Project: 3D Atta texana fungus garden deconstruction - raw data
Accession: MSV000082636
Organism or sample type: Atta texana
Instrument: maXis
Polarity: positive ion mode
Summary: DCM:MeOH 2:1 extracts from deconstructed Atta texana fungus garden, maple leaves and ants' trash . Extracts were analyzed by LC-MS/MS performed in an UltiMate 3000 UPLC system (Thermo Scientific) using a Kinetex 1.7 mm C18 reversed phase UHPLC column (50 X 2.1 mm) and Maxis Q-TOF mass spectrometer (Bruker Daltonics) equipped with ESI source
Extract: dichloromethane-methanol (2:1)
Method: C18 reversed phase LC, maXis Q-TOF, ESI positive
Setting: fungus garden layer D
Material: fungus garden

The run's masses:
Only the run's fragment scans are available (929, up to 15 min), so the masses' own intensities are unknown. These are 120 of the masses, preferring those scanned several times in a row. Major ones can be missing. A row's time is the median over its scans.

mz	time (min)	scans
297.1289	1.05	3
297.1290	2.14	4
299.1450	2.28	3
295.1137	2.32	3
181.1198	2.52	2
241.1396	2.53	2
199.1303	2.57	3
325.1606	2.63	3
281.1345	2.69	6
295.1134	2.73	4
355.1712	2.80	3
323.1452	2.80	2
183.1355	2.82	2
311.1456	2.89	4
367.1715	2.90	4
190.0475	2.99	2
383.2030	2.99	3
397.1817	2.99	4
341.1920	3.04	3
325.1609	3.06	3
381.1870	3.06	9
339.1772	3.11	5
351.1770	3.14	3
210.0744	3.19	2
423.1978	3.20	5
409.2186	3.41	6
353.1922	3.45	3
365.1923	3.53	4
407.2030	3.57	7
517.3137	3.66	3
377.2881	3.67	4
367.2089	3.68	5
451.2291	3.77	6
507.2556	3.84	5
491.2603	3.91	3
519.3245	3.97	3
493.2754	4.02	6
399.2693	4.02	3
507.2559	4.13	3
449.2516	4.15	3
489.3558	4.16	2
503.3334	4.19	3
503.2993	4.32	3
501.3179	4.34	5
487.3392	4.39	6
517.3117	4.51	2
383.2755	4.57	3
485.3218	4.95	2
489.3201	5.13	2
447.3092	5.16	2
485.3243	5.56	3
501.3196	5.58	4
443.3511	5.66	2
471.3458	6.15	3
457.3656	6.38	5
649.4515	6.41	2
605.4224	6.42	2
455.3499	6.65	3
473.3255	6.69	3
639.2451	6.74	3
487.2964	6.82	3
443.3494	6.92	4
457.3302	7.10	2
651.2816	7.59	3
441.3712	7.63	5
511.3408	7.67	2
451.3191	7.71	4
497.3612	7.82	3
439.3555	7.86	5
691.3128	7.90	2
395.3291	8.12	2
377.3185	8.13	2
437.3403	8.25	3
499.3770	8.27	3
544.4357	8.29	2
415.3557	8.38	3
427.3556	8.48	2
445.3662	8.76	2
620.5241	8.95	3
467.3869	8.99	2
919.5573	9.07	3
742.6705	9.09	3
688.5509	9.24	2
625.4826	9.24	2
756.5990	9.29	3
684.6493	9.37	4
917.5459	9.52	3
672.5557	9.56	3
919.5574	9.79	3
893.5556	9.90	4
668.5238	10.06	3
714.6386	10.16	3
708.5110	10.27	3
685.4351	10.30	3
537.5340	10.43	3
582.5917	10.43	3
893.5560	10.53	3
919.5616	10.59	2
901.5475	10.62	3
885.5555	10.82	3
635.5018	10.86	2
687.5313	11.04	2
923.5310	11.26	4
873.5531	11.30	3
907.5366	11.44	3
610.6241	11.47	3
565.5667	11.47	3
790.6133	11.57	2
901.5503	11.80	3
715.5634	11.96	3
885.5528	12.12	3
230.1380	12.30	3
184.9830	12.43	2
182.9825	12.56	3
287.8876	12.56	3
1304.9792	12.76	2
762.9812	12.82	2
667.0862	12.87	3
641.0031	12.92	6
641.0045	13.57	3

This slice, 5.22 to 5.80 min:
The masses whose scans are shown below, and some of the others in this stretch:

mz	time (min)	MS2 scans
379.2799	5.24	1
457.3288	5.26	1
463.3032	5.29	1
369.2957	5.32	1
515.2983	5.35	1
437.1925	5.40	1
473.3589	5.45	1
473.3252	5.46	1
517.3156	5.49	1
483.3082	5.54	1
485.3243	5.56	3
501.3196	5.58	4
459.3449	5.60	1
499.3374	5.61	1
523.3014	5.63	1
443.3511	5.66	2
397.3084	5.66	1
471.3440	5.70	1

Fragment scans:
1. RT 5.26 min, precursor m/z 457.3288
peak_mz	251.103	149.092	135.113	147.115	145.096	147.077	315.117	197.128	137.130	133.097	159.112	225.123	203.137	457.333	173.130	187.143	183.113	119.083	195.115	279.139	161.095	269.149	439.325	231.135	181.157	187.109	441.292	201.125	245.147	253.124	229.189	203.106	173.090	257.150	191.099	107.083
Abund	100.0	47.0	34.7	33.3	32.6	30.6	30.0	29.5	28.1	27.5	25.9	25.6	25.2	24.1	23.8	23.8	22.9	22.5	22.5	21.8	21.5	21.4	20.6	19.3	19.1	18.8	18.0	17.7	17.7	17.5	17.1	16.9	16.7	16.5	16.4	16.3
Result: Tentative composition C29H45O4+. A better scan would help confirm this. Much of the strong signal is not assigned to this ion.

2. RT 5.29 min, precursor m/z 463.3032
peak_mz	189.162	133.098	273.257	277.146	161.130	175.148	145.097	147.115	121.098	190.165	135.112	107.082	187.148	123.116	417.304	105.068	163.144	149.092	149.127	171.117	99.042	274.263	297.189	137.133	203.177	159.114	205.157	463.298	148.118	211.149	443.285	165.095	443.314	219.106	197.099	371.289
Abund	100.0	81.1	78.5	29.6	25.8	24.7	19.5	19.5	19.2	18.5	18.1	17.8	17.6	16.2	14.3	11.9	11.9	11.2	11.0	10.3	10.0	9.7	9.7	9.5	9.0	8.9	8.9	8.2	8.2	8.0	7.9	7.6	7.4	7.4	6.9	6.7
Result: Tentative composition C27H43O6+. A better scan would help confirm this. Much of the strong signal is not assigned to this ion.

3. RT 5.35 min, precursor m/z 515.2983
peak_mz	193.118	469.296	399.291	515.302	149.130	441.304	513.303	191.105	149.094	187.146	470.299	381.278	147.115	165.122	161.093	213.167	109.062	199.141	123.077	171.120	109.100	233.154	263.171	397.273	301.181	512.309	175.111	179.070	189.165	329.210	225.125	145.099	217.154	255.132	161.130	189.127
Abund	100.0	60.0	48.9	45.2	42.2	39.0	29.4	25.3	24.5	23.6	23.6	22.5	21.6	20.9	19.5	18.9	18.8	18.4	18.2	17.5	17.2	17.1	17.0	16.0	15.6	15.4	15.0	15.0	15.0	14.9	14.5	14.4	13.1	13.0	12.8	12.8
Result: Composition C30H43O7+; not identified further. A better scan would help confirm this. Much of the strong signal is not assigned to this ion.

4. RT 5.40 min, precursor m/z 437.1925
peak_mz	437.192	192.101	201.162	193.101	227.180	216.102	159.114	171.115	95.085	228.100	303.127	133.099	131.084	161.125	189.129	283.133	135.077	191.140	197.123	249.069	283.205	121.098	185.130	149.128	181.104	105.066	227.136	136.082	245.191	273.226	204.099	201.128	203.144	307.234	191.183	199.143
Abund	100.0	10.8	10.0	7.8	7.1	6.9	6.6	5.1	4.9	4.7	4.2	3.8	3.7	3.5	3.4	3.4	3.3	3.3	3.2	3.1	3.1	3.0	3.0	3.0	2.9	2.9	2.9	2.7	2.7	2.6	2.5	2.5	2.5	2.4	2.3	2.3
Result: Tentative composition C24H30NaO6+.

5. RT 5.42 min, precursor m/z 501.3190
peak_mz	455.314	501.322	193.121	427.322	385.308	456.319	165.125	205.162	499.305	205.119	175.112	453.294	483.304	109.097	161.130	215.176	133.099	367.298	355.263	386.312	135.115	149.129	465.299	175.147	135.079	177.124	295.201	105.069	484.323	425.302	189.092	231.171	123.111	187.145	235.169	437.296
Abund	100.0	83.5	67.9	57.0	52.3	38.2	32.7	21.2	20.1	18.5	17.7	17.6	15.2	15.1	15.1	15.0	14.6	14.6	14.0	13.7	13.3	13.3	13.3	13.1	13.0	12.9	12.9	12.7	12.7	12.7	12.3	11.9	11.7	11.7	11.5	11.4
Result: Tentative composition C30H45O6+.

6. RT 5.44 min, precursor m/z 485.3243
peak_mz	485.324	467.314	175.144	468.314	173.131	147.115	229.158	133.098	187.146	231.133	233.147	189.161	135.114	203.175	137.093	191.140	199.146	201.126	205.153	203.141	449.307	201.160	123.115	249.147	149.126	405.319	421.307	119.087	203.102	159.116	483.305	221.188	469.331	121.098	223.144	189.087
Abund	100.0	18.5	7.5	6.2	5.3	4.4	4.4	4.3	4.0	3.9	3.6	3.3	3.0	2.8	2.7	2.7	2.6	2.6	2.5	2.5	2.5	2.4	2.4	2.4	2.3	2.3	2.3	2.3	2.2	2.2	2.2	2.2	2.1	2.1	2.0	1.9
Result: Composition C30H45O5+; not identified further. A better scan would help confirm this.

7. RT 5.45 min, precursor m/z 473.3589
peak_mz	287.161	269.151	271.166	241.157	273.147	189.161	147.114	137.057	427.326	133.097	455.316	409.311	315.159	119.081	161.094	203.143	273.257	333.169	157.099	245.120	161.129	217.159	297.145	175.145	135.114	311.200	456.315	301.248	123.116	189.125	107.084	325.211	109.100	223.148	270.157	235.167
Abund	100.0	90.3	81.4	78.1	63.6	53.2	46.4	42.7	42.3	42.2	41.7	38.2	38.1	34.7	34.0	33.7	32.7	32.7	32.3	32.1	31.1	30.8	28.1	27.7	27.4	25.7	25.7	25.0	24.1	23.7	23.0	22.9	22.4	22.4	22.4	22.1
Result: Tentative composition C30H49O4+. A better scan would help confirm this. Much of the strong signal is not assigned to this ion.

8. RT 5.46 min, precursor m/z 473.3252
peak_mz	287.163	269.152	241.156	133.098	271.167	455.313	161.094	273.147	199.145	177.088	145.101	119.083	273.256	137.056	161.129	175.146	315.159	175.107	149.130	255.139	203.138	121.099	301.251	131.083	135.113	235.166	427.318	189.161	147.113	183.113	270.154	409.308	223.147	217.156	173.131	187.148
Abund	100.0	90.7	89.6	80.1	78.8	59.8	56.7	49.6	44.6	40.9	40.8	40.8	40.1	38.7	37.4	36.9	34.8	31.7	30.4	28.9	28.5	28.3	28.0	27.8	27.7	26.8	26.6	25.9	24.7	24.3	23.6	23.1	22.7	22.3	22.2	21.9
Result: Composition C29H45O5+; not identified further. A better scan would help confirm this. Much of the strong signal is not assigned to this ion.

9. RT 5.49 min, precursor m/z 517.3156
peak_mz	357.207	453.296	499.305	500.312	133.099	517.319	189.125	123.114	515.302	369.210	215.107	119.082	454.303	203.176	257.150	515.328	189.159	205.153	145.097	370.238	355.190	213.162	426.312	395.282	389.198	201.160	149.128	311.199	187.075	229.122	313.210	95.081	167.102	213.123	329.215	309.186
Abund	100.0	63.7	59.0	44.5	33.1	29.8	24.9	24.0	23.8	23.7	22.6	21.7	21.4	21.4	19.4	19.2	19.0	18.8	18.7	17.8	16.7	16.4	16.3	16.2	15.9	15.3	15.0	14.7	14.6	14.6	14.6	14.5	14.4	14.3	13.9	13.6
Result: Composition C30H45O7+; not identified further. A better scan would help confirm this.

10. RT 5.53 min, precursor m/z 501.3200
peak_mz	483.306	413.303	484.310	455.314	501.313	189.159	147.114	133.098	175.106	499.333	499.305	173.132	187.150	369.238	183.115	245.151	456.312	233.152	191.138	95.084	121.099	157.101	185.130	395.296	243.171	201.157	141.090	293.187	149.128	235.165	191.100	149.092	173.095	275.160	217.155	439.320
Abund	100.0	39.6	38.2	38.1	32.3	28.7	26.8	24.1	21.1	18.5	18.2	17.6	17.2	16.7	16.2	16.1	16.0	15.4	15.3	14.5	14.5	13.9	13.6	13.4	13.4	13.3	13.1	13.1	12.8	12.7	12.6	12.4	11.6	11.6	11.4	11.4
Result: Tentative composition C30H45O6+. Much of the strong signal is not assigned to this ion.

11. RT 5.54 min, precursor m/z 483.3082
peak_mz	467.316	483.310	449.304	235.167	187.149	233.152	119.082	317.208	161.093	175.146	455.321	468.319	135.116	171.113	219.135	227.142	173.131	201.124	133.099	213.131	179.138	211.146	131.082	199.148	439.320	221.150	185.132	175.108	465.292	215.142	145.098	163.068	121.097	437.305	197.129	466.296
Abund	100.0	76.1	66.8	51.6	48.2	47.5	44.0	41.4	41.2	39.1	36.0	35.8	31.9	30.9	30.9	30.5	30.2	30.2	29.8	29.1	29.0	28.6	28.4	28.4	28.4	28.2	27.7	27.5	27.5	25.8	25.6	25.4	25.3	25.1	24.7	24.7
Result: Neutral losses: CO2 to 439.320, CH2O2 to 437.305. Fragments with one fitting formula: 135.116 C10H15+.

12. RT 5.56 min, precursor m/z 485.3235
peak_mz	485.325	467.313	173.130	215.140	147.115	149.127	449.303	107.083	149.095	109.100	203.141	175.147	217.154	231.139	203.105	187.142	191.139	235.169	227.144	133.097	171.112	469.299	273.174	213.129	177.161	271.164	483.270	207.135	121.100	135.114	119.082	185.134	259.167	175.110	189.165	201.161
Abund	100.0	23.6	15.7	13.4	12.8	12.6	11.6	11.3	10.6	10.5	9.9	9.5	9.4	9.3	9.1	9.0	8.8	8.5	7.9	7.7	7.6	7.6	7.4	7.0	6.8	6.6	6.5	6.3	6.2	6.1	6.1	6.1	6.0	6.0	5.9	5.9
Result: Tentative composition C30H45O5+.

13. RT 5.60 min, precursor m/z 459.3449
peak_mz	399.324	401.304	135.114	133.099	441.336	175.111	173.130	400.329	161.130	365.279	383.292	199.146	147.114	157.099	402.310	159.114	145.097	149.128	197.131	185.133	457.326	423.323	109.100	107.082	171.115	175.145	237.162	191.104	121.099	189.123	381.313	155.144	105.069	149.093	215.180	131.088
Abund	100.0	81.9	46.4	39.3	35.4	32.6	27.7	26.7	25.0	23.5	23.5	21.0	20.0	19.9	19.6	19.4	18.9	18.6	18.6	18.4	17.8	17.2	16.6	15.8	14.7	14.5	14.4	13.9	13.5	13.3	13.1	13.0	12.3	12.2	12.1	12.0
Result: Composition C29H47O4+; not identified further. A better scan would help confirm this.

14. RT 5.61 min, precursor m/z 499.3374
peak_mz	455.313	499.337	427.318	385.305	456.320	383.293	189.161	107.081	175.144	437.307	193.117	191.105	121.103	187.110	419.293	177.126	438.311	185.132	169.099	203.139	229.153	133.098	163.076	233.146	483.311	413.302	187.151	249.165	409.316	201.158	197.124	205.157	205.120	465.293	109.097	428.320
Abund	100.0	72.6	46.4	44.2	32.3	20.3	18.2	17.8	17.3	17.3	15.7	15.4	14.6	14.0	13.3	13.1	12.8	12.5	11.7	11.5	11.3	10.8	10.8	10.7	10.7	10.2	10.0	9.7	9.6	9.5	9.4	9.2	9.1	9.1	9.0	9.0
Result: Tentative composition C29H48NaO5+. This ion alone may not settle the call.
Peaks: m/z 163.076 C10H11O2+; m/z 177.126 C10H18NaO+; m/z 185.132 C14H17+; m/z 187.110 C11H16NaO+; m/z 191.105 C10H16NaO2+; m/z 205.120 C11H18NaO2+; m/z 205.157 C12H22NaO+; m/z 249.165 C19H21+; m/z 413.302 C25H42NaO3+ loss of C4H6O2; m/z 456.320 C27H45NaO4+•; m/z 499.337 precursor

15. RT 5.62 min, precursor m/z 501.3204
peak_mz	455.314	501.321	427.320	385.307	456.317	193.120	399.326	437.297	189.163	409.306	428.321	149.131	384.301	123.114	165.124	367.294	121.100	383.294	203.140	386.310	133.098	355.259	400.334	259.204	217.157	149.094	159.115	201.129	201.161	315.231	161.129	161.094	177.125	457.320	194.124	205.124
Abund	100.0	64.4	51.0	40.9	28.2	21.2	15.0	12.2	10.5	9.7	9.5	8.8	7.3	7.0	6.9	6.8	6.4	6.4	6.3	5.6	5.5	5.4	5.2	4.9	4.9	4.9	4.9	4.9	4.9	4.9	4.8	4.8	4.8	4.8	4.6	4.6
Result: Tentative composition C30H45O6+. A better scan would help confirm this.
Peaks: m/z 189.163 C14H21+; m/z 217.157 C15H21O+; m/z 259.204 C18H27O+; m/z 315.231 C21H31O2+; m/z 383.294 C26H39O2+; m/z 399.326 C27H43O2+; m/z 427.320 C28H43O3+ loss of C2H2O3; m/z 455.314 C29H43O4+ loss of CH2O2; m/z 501.321 precursor

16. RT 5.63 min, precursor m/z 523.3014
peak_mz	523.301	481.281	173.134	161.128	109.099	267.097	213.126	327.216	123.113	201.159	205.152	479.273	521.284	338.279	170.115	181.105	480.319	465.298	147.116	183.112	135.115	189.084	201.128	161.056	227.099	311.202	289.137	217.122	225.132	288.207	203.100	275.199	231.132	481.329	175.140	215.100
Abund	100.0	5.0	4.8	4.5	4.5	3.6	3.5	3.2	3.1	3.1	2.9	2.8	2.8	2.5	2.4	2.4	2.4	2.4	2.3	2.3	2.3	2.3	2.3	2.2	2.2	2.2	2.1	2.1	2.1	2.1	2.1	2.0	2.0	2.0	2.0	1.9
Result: Tentative composition C30H44NaO6+. A better scan would help confirm this.

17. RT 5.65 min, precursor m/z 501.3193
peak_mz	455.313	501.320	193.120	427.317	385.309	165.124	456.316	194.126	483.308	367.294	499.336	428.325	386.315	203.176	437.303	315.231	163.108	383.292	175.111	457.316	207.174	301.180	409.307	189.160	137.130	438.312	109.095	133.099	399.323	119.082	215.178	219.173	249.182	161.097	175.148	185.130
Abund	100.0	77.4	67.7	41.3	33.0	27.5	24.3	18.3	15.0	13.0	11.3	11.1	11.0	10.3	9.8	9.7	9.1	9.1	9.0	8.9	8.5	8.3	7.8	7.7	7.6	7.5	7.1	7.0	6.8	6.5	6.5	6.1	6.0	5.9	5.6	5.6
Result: Composition C30H45O6+; not identified further. A better scan would help confirm this.

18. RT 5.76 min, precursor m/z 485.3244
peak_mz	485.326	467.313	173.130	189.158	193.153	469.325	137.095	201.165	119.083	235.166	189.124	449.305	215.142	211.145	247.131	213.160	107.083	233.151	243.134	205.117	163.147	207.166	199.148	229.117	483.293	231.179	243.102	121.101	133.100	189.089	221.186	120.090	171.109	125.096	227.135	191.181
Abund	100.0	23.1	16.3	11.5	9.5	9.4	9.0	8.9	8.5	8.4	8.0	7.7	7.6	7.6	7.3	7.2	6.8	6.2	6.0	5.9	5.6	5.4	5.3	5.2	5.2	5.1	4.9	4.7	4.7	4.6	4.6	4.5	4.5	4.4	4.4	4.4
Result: Composition C30H45O5+; not identified further. A better scan would help confirm this.

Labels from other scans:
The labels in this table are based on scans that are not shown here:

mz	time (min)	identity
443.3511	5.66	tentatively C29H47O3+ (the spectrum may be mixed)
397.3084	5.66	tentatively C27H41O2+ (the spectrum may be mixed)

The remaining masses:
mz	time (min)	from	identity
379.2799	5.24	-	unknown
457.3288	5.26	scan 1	tentatively C29H45O4+ (the spectrum may be mixed)
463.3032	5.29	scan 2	tentatively C27H43O6+ (the spectrum may be mixed)
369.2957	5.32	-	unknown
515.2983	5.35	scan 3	probably C30H43O7+ (the spectrum may be mixed)
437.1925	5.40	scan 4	tentatively C24H30NaO6+
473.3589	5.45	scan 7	tentatively C30H49O4+ (the spectrum may be mixed)
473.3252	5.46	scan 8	probably C29H45O5+ (the spectrum may be mixed)
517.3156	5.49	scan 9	probably C30H45O7+
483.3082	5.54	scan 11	unknown
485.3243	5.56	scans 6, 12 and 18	probably C30H45O5+
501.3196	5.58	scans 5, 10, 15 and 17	tentatively C30H45O6+
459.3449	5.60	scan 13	probably C29H47O4+
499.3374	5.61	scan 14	tentatively C29H48NaO5+
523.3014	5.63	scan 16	tentatively C30H44NaO6+
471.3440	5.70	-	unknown